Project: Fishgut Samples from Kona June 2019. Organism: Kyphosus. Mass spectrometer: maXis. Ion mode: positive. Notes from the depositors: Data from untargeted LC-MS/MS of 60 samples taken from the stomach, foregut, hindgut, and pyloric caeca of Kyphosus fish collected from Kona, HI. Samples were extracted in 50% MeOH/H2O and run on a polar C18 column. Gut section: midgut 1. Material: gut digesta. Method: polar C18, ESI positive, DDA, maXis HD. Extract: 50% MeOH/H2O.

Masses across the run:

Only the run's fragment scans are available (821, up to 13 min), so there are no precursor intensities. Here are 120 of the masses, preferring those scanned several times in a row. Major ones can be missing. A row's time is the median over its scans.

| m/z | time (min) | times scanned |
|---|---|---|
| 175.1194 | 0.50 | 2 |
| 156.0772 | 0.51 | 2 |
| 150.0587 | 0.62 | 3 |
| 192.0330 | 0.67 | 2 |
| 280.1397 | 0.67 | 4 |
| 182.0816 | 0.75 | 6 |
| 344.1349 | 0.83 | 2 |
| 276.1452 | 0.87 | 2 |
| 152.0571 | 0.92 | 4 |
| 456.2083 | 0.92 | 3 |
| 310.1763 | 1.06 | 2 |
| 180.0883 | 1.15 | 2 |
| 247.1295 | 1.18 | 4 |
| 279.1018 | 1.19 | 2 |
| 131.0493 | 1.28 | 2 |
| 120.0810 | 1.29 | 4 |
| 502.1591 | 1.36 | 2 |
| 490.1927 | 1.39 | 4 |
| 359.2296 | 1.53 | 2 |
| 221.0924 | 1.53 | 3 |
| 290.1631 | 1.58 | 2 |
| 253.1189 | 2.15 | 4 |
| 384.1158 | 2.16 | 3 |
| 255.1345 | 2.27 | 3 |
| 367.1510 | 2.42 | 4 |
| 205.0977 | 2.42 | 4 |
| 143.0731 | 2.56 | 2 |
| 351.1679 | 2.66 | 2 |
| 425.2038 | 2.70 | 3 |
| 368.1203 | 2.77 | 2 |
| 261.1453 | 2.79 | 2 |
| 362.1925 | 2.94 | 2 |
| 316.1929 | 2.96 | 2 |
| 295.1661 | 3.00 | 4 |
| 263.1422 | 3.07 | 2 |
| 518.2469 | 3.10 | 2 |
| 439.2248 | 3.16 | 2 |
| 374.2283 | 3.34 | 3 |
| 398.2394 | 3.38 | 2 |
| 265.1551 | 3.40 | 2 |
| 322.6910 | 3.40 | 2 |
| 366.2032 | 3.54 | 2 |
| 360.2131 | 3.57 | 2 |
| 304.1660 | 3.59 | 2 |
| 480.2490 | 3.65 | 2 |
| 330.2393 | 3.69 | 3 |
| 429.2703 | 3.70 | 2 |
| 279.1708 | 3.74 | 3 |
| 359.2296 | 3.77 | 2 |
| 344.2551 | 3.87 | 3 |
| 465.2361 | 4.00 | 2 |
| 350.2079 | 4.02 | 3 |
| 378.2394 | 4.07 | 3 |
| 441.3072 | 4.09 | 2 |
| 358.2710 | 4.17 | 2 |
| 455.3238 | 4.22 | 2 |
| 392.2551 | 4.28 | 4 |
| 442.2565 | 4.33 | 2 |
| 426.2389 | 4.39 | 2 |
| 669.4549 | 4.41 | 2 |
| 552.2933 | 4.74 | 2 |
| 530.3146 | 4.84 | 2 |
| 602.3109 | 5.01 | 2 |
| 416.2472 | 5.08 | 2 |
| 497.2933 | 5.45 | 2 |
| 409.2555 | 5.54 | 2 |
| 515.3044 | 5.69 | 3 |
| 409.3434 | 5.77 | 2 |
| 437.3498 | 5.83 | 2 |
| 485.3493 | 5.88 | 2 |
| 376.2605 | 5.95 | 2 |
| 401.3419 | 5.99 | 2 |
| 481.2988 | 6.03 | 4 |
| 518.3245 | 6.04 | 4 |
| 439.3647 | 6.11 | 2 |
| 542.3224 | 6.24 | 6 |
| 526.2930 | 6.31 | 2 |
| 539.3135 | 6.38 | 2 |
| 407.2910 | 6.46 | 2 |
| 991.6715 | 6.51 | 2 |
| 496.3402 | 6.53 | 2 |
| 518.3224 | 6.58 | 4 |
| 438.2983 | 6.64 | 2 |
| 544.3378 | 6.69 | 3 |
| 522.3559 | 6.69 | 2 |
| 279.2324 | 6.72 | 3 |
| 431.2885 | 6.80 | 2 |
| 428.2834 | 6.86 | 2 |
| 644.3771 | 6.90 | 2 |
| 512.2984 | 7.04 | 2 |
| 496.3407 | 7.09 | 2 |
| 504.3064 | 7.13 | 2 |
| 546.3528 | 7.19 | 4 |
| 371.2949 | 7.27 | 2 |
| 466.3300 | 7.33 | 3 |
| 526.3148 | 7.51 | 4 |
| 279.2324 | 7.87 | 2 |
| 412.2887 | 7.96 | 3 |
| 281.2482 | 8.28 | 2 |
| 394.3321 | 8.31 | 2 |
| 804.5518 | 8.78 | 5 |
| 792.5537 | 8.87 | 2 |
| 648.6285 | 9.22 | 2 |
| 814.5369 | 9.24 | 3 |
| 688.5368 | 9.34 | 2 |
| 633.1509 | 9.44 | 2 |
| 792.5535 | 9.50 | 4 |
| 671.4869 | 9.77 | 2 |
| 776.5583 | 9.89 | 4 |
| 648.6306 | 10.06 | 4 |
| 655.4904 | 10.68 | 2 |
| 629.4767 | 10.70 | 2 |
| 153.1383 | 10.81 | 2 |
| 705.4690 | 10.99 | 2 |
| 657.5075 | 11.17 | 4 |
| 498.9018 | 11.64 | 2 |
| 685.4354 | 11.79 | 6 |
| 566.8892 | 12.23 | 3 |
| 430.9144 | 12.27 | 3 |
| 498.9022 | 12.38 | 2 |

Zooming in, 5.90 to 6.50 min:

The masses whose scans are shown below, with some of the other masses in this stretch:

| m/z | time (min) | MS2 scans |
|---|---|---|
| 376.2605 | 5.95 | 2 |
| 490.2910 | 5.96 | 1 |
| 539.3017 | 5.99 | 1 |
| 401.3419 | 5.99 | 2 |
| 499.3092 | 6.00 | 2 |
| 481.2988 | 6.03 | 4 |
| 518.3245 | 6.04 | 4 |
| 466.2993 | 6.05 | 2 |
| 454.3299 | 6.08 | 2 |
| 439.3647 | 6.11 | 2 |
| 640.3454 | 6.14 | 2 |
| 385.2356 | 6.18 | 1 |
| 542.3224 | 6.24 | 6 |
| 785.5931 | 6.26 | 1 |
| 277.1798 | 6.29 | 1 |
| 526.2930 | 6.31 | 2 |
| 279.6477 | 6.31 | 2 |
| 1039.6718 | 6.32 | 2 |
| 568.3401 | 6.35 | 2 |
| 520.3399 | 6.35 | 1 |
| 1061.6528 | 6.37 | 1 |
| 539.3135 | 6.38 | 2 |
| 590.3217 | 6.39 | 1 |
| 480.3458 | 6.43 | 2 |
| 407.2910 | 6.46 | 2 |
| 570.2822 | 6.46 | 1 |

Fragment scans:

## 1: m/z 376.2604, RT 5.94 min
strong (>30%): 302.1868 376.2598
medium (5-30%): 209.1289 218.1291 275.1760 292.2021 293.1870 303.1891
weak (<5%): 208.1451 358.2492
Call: Composition C21H34N3O3+; not identified further. Estimated probability 0.94. Class: Benzene and substituted derivatives.
Peak formulas, by exact mass: m/z 208.1451 C11H18N3O+ | m/z 209.1289 C11H17N2O2+ | m/z 218.1291 C12H16N3O+ | m/z 275.1760 C16H23N2O2+ | m/z 292.2021 C16H26N3O2+ (loss of C5H8O) | m/z 293.1870 C16H25N2O3+ (loss of C5H9N) | m/z 302.1868 C17H24N3O2+ (loss of C4H10O) | m/z 358.2492 C21H32N3O2+ (loss of H2O) | m/z 376.2598 C21H34N3O3+ precursor

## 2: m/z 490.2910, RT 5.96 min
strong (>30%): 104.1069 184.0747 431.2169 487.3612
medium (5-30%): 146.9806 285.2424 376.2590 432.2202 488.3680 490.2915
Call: A weak lead: LPC 14:0, C22H46NO7P, [M+Na]+. Estimated probability 0.67.
Peak formulas, by exact mass: m/z 104.1069 C5H14NO+ | m/z 285.2424 C17H33O3+ | m/z 376.2590 C17H40NNaO4P+ | m/z 431.2169 C19H37NaO7P+ (loss of C3H9N) | m/z 490.2915 C22H46NNaO7P+ precursor

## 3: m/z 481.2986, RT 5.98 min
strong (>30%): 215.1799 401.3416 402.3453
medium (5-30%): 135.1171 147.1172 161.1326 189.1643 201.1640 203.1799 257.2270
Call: Likely formula C27H48O7S ([M+H-2H2O]+, ion C27H45O5S+). Estimated probability 0.82. Class: Steroids and steroid derivatives.
Peak formulas, by exact mass: m/z 135.1171 C10H15+ | m/z 147.1172 C11H15+ | m/z 161.1326 C12H17+ | m/z 189.1643 C14H21+ | m/z 201.1640 C15H21+ | m/z 203.1799 C15H23+ | m/z 215.1799 C16H23+ | m/z 257.2270 C19H29+ | m/z 401.3416 C27H45O2+ (loss of SO3)

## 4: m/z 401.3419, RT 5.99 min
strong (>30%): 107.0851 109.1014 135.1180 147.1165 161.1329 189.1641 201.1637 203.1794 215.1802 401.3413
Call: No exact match. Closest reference: 26-Hydroxycholesterol, CC(CO)CCCC(C)C1CCC2C3CC=C4CC(O)CCC4(C)C3CCC12C ([M+H-H2O]+ 385.3465), shifted by +15.9949 (+O). That gives C27H45O2+. Probably an extra oxygen (hydroxylated or oxidized form); the site is not known.
Peak formulas, by exact mass: m/z 107.0851 C8H11+ | m/z 109.1014 C8H13+ | m/z 147.1165 C11H15+ | m/z 161.1329 C12H17+ | m/z 189.1641 C14H21+ | m/z 201.1637 C15H21+ | m/z 203.1794 C15H23+ | m/z 215.1802 C16H23+ | m/z 401.3413 C27H45O2+ precursor

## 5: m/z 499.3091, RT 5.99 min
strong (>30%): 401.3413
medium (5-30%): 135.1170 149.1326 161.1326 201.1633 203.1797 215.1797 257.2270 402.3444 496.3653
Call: Appears at about the same time as scan 3, and together they fit one molecule, C27H48O7S, as [M+H-2H2O]+ there and [M+H-H2O]+ here. That would make the ion C27H47O6S+.
Peak formulas, by exact mass: m/z 135.1170 C10H15+ | m/z 149.1326 C11H17+ | m/z 161.1326 C12H17+ | m/z 201.1633 C15H21+ | m/z 203.1797 C15H23+ | m/z 215.1797 C16H23+ | m/z 257.2270 C19H29+ | m/z 401.3413 C27H45O2+ (loss of H2O4S)

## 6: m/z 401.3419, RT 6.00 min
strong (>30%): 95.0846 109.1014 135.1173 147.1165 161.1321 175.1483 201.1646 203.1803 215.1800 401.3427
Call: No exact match. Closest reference: 5beta-Cholestane-3alpha,7alpha,26-triol, CC(CO)CCCC(C)C1CCC2C3C(O)CC4CC(O)CCC4(C)C3CCC12C ([M+H-2H2O]+ 385.3465), shifted by +15.9949 (+O). That gives C27H45O2+. Likely change: an extra oxygen (hydroxylated or oxidized form).
Peak formulas, by exact mass: m/z 109.1014 C8H13+ | m/z 135.1173 C10H15+ | m/z 147.1165 C11H15+ | m/z 161.1321 C12H17+ | m/z 175.1483 C13H19+ | m/z 201.1646 C15H21+ | m/z 203.1803 C15H23+ | m/z 215.1800 C16H23+ | m/z 401.3427 C27H45O2+ precursor

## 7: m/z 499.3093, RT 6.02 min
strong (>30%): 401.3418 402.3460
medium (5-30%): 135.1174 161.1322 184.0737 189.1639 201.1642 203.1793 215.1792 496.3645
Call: Comes out with scan 3, and the two masses fit one molecule, C27H48O7S, as [M+H-2H2O]+ there and [M+H-H2O]+ here. That would make the ion C27H47O6S+.
Peak formulas, by exact mass: m/z 135.1174 C10H15+ | m/z 161.1322 C12H17+ | m/z 189.1639 C14H21+ | m/z 201.1642 C15H21+ | m/z 203.1793 C15H23+ | m/z 215.1792 C16H23+ | m/z 401.3418 C27H45O2+ (loss of H2O4S)

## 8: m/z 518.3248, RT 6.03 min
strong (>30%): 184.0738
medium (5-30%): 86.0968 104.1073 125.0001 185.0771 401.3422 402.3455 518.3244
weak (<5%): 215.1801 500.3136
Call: lysophosphatidylcholine; LPC 18:3; C26H48NO7P; [M+H]+.
Peak formulas, by exact mass: m/z 86.0968 C5H12N+ | m/z 104.1073 C5H14NO+ | m/z 125.0001 C2H6O4P+ | m/z 184.0738 C5H15NO4P+ | m/z 215.1801 C16H23+ | m/z 500.3136 C26H47NO6P+ (loss of H2O) | m/z 518.3244 C26H49NO7P+ precursor

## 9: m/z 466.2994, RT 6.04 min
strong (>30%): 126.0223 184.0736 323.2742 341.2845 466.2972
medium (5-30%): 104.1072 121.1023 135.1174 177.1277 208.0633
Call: Formula only (level 4): ion C26H44NO4S+; adduct uncertain.
Peak formulas, by exact mass: m/z 104.1072 C5H14NO+ | m/z 121.1023 C9H13+ | m/z 126.0223 C2H8NO3S+ | m/z 135.1174 C10H15+ | m/z 177.1277 C12H17O+ | m/z 208.0633 C7H14NO4S+ | m/z 323.2742 C24H35+ | m/z 341.2845 C24H37O+ | m/z 466.2972 C26H44NO4S+ precursor

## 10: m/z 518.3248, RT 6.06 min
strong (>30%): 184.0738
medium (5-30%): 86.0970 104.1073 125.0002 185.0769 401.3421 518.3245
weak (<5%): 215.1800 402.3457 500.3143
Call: Fragments are those of a lysophosphatidylcholine. Mass fits LPC 18:3, C26H48NO7P, as [M+H]+.
Peak formulas, by exact mass: m/z 86.0970 C5H12N+ | m/z 104.1073 C5H14NO+ | m/z 125.0002 C2H6O4P+ | m/z 184.0738 C5H15NO4P+ | m/z 518.3245 C26H49NO7P+ precursor

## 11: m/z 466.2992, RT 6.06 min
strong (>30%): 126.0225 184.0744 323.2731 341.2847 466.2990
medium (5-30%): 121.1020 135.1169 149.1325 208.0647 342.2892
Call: The ion is best explained as C26H44NO4S+.
Peak formulas, by exact mass: m/z 121.1020 C9H13+ | m/z 126.0225 C2H8NO3S+ | m/z 135.1169 C10H15+ | m/z 149.1325 C11H17+ | m/z 208.0647 C7H14NO4S+ | m/z 323.2731 C24H35+ | m/z 341.2847 C24H37O+ | m/z 466.2990 C26H44NO4S+ precursor

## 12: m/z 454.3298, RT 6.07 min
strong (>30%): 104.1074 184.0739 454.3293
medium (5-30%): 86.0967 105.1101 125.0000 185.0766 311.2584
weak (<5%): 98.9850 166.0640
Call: Probably LPC O-14:0, C22H48NO6P, as [M+H]+. Estimated probability 0.80.
Peak formulas, by exact mass: m/z 86.0967 C5H12N+ | m/z 104.1074 C5H14NO+ | m/z 125.0000 C2H6O4P+ | m/z 166.0640 C5H13NO3P+ | m/z 184.0739 C5H15NO4P+ | m/z 311.2584 C19H35O3+ | m/z 454.3293 C22H49NO6P+ precursor

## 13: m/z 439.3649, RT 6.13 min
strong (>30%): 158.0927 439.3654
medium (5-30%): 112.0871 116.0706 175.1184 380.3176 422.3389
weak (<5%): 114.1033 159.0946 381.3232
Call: A weak lead: FA 18:1 amide of arginine, C24H46N4O3, [M+H]+. Estimated probability 0.51.
Peak formulas, by exact mass: m/z 112.0871 C5H10N3+ | m/z 114.1033 C5H12N3+ | m/z 116.0706 C5H10NO2+ | m/z 158.0927 C6H12N3O2+ | m/z 175.1184 C6H15N4O2+ | m/z 380.3176 C23H42NO3+ (loss of CH5N3) | m/z 422.3389 C24H44N3O3+ (loss of NH3) | m/z 439.3654 C24H47N4O3+ precursor

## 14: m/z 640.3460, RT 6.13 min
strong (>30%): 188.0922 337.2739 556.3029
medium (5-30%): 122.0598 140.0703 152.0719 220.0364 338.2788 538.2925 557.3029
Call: Likely formula C29H54NO12P ([M+H]+, ion C29H55NO12P+). Estimated probability 0.98. Class: Glycerophospholipids.
Peak formulas, by exact mass: m/z 122.0598 C7H8NO+ | m/z 140.0703 C7H10NO2+ | m/z 188.0922 C8H14NO4+ | m/z 220.0364 C7H11NO5P+ | m/z 337.2739 C21H37O3+ | m/z 538.2925 C28H45NO7P+ | m/z 556.3029 C28H47NO8P+
Possible structures for C29H54NO12P [M+H]+ (probability): CCCCCC=CCC=CCCCCCCCC(=O)OCC(O)COP(=O)(O)OCCNCC1(O)OCC(O)C(O)C1O (44%) | CCCCCC=CCC=CCCCCCCCC(=O)OC(CO)COP(=O)(O)OCCNCC1(O)OCC(O)C(O)C1O (27%) | Hexosyl LPE 18:2, CCCCCC=CCC=CCCCCCCCC(=O)OC(CO)COP(=O)(O)OCCNC1OC(CO)C(O)C(O)C1O (6%) | other (23%)

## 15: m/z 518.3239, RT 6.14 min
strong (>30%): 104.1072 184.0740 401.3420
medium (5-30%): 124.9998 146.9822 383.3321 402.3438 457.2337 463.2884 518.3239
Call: Likely formula C26H48NO7P ([M+H]+, ion C26H49NO7P+). Estimated probability 0.89. Class: Glycerophospholipids.
Peak formulas, by exact mass: m/z 104.1072 C5H14NO+ | m/z 124.9998 C2H6O4P+ | m/z 184.0740 C5H15NO4P+ | m/z 518.3239 C26H49NO7P+ precursor

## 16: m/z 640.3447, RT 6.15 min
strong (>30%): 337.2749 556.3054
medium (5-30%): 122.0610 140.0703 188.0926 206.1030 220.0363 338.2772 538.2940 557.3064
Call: Likely formula C29H54NO12P ([M+H]+, ion C29H55NO12P+). Estimated probability 0.97. Class: Glycerophospholipids.
Peak formulas, by exact mass: m/z 122.0610 C7H8NO+ | m/z 140.0703 C7H10NO2+ | m/z 188.0926 C8H14NO4+ | m/z 206.1030 C8H16NO5+ | m/z 220.0363 C7H11NO5P+ | m/z 337.2749 C21H37O3+ | m/z 538.2940 C28H45NO7P+ | m/z 556.3054 C28H47NO8P+
Possible structures for C29H54NO12P [M+H]+ (probability): CCCCCC=CCC=CCCCCCCCC(=O)OCC(O)COP(=O)(O)OCCNCC1(O)OCC(O)C(O)C1O (44%) | CCCCCC=CCC=CCCCCCCCC(=O)OC(CO)COP(=O)(O)OCCNCC1(O)OCC(O)C(O)C1O (27%) | Hexosyl LPE 18:2, CCCCCC=CCC=CCCCCCCCC(=O)OC(CO)COP(=O)(O)OCCNC1OC(CO)C(O)C(O)C1O (6%) | other (23%)

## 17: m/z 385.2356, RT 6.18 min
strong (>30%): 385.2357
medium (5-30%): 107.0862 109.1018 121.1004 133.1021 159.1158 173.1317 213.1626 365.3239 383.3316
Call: Ion formula probably C22H34NaO4+. Estimated probability 0.52.
Peak formulas, by exact mass: m/z 107.0862 C8H11+ | m/z 109.1018 C8H13+ | m/z 121.1004 C9H13+ | m/z 133.1021 C10H13+ | m/z 385.2357 C22H34NaO4+ precursor

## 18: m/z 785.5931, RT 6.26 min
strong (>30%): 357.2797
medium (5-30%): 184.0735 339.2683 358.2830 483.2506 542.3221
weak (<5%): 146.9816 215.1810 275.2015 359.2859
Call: Composition C48H81O8+; not identified further. Estimated probability 1.00. Class: Steroids and steroid derivatives.
Peak formulas, by exact mass: m/z 215.1810 C16H23+ | m/z 275.2015 C18H27O2+ | m/z 339.2683 C24H35O+ | m/z 357.2797 C24H37O2+ | m/z 542.3221 C32H46O7+•

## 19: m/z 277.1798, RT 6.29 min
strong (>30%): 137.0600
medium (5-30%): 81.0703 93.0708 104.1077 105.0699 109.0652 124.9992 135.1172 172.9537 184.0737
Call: Composition C17H25O3+; not identified further. Estimated probability 0.94.
Peak formulas, by exact mass: m/z 81.0703 C6H9+ | m/z 93.0708 C7H9+ | m/z 105.0699 C8H9+ | m/z 109.0652 C7H9O+ | m/z 135.1172 C10H15+ | m/z 137.0600 C8H9O2+

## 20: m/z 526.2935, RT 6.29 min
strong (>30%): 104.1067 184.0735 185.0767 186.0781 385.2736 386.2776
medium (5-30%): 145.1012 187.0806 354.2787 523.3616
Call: Composition C27H45NO7P+; not identified further. Estimated probability 1.00. Class: Glycerophospholipids.
Peak formulas, by exact mass: m/z 104.1067 C5H14NO+ | m/z 145.1012 C11H13+ | m/z 184.0735 C5H15NO4P+ | m/z 385.2736 C25H37O3+

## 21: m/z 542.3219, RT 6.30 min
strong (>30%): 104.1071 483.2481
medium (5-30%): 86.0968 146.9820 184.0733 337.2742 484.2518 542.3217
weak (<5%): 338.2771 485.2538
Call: Likely formula C26H50NO7P ([M+Na]+, ion C26H50NNaO7P+). Estimated probability 0.99. Class: Glycerophospholipids.
Peak formulas, by exact mass: m/z 86.0968 C5H12N+ | m/z 104.1071 C5H14NO+ | m/z 146.9820 C2H5NaO4P+ | m/z 337.2742 C21H37O3+ | m/z 483.2481 C23H41NaO7P+ (loss of C3H9N) | m/z 542.3217 C26H50NNaO7P+ precursor

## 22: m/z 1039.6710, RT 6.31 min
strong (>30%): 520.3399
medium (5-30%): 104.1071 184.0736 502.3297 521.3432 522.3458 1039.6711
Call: Elutes with scan 21, and the two masses fit one molecule, C26H50NO7P, as [M+Na]+ there and [2M+H]+ here. The ion is then C52H101N2O14P2+.

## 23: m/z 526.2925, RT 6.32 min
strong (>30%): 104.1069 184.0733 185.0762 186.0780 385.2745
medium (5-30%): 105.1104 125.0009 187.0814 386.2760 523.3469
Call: Composition C27H45NO7P+; not identified further.

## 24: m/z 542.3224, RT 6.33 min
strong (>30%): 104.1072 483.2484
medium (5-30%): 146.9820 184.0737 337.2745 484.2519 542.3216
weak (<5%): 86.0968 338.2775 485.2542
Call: Likely formula C26H50NO7P ([M+Na]+, ion C26H50NNaO7P+). Estimated probability 0.99. Class: Glycerophospholipids.
Peak formulas, by exact mass: m/z 86.0968 C5H12N+ | m/z 104.1072 C5H14NO+ | m/z 146.9820 C2H5NaO4P+ | m/z 337.2745 C21H37O3+ | m/z 483.2484 C23H41NaO7P+ (loss of C3H9N) | m/z 542.3216 C26H50NNaO7P+ precursor

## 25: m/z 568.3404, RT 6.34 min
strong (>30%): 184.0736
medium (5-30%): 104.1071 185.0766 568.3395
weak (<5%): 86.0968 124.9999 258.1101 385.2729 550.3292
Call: [M+H]+ of LPC 22:6, C30H50NO7P (rule-based lipid annotation).
Peak formulas, by exact mass: m/z 86.0968 C5H12N+ | m/z 104.1071 C5H14NO+ | m/z 124.9999 C2H6O4P+ | m/z 184.0736 C5H15NO4P+ | m/z 550.3292 C30H49NO6P+ (loss of H2O) | m/z 568.3395 C30H51NO7P+ precursor

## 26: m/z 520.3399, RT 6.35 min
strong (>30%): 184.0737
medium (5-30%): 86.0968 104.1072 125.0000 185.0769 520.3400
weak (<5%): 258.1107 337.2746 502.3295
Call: Lipid: LPC 18:2 (C26H50NO7P, [M+H]+).
Peak formulas, by exact mass: m/z 86.0968 C5H12N+ | m/z 104.1072 C5H14NO+ | m/z 125.0000 C2H6O4P+ | m/z 184.0737 C5H15NO4P+ | m/z 502.3295 C26H49NO6P+ (loss of H2O) | m/z 520.3400 C26H51NO7P+ precursor

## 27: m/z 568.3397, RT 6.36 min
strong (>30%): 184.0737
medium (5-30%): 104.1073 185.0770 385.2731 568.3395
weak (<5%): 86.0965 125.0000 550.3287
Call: Level 3: LPC 22:6 | C30H50NO7P | [M+H]+. Double-bond position and branching are not determined.
Peak formulas, by exact mass: m/z 104.1073 C5H14NO+ | m/z 125.0000 C2H6O4P+ | m/z 184.0737 C5H15NO4P+ | m/z 550.3287 C30H49NO6P+ (loss of H2O) | m/z 568.3395 C30H51NO7P+ precursor

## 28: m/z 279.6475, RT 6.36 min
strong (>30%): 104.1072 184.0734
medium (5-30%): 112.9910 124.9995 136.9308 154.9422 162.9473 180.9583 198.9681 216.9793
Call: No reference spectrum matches. No confident formula.

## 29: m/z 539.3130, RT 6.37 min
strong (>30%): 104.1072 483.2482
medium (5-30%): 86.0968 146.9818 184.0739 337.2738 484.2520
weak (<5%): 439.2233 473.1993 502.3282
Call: Ion formula probably C29H48O7P+. This ion alone may not settle the call.

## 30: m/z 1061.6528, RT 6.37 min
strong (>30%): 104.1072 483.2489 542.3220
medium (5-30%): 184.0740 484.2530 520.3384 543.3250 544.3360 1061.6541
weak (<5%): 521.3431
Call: Comes out with scan 26, and the two masses fit one molecule, C26H50NO7P, as [M+H]+ there and [2M+Na]+ here. The ion is then C52H100N2NaO14P2+.

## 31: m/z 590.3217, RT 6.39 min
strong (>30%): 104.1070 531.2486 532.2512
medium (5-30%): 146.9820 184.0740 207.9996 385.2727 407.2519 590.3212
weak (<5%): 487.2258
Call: Elutes with scan 25, and the two masses fit one molecule, C30H50NO7P, as [M+H]+ there and [M+Na]+ here. A weak lead: LPC 22:6, C30H50NO7P, [M+Na]+. Estimated probability 0.63.
Peak formulas, by exact mass: m/z 104.1070 C5H14NO+ | m/z 146.9820 C2H5NaO4P+ | m/z 531.2486 C27H41NaO7P+ (loss of C3H9N) | m/z 590.3212 C30H50NNaO7P+ precursor

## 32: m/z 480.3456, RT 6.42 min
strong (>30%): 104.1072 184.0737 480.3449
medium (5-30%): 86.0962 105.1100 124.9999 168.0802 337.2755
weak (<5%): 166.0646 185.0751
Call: Likely formula C24H50NO6P ([M+H]+, ion C24H51NO6P+). Estimated probability 0.97. Class: Glycerophospholipids.
Peak formulas, by exact mass: m/z 86.0962 C5H12N+ | m/z 104.1072 C5H14NO+ | m/z 124.9999 C2H6O4P+ | m/z 168.0802 C12H10N+ | m/z 184.0737 C5H15NO4P+ | m/z 337.2755 C21H37O3+ | m/z 480.3449 C24H51NO6P+ precursor

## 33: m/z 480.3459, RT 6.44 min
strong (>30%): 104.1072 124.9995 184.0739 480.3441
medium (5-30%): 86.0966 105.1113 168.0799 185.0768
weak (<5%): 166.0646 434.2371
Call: Likely formula C24H50NO6P ([M+H]+, ion C24H51NO6P+). Estimated probability 0.96. Class: Glycerophospholipids.
Peak formulas, by exact mass: m/z 86.0966 C5H12N+ | m/z 104.1072 C5H14NO+ | m/z 124.9995 C2H6O4P+ | m/z 184.0739 C5H15NO4P+ | m/z 480.3441 C24H51NO6P+ precursor

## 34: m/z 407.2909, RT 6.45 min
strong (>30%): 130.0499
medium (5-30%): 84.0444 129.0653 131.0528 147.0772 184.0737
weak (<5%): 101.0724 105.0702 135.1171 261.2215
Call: [M+H]+ of C23H38N2O4. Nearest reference: FA 18:3 amide of glutamine; the fit is partial. Class: N-acyl amide.
Peak formulas, by exact mass: m/z 84.0444 C4H6NO+ | m/z 105.0702 C8H9+ | m/z 129.0653 C5H9N2O2+ | m/z 130.0499 C5H8NO3+ | m/z 135.1171 C10H15+ | m/z 147.0772 C5H11N2O3+ | m/z 261.2215 C18H29O+

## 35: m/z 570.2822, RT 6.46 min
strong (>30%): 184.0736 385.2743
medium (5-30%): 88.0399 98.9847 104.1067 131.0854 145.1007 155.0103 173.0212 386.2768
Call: Probably LPS 22:6, C28H44NO9P, as [M+H]+. Estimated probability 0.81.
Peak formulas, by exact mass: m/z 88.0399 C3H6NO2+ | m/z 98.9847 H4O4P+ | m/z 104.1067 C5H14NO+ | m/z 131.0854 C10H11+ | m/z 145.1007 C11H13+ | m/z 155.0103 C3H8O5P+ | m/z 173.0212 C3H10O6P+ | m/z 184.0736 C5H15NO4P+ | m/z 385.2743 C25H37O3+

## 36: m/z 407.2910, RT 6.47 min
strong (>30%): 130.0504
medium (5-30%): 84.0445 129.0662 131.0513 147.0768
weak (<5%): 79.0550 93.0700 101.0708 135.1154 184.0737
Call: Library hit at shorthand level: FA 18:3 amide of glutamine | C23H38N2O4 | [M+H]+. Double-bond position and branching are not determined. Class: N-acyl amide.
Peak formulas, by exact mass: m/z 79.0550 C6H7+ | m/z 84.0445 C4H6NO+ | m/z 93.0700 C7H9+ | m/z 101.0708 C4H9N2O+ | m/z 129.0662 C5H9N2O2+ | m/z 130.0504 C5H8NO3+ | m/z 147.0768 C5H11N2O3+

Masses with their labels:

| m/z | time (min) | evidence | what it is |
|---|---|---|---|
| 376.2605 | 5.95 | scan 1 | C21H34N3O3+ |
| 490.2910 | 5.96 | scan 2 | tentatively LPC 14:0, C22H46NO7P [M+Na]+ |
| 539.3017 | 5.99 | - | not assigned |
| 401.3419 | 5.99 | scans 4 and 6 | C27H45O2+ |
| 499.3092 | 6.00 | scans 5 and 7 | C27H47O6S+ |
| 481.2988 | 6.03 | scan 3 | probably C27H48O7S [M+H-2H2O]+ |
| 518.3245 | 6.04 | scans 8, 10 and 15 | LPC 18:3, C26H48NO7P [M+H]+ |
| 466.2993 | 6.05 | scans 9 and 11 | C26H44NO4S+ |
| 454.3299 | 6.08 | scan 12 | likely LPC O-14:0, C22H48NO6P [M+H]+ |
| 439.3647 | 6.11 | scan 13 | tentatively FA 18:1 amide of arginine, C24H46N4O3 [M+H]+ |
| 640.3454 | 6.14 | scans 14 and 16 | probably C29H54NO12P [M+H]+ |
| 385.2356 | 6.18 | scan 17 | tentatively C22H34NaO4+ |
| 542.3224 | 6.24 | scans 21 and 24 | probably C26H50NO7P [M+Na]+ |
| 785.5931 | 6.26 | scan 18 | C48H81O8+ |
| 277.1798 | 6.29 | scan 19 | C17H25O3+ |
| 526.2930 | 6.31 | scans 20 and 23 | C27H45NO7P+ |
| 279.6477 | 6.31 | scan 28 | not assigned |
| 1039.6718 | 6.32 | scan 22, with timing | probably [2M+H]+ of the molecule that gives 520.3399 (LPC 18:2) |
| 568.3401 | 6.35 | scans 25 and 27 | LPC 22:6, C30H50NO7P [M+H]+ |
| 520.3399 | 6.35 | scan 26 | LPC 18:2, C26H50NO7P [M+H]+ |
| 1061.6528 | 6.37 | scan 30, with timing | probably [2M+Na]+ of the molecule that gives 520.3399 (LPC 18:2) |
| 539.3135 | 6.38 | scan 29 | tentatively C29H48O7P+ |
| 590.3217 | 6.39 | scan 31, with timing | probably [M+Na]+ of the molecule that gives 568.3401 (LPC 22:6) |
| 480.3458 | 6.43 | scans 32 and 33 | probably C24H50NO6P [M+H]+ |
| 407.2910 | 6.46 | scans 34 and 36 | putatively FA 18:3 amide of glutamine, C23H38N2O4 [M+H]+ |
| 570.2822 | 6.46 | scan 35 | likely LPS 22:6, C28H44NO9P [M+H]+ |

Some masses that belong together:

- At 6.35 min, 2 masses probably come from one molecule, LPC 22:6 (C30H50NO7P): 568.3401 [M+H]+ and 590.3217 [M+Na]+.
- At 6.35 min, 3 masses probably come from one molecule, LPC 18:2 (C26H50NO7P): 520.3399 [M+H]+, 1039.6718 [2M+H]+ and 1061.6528 [2M+Na]+.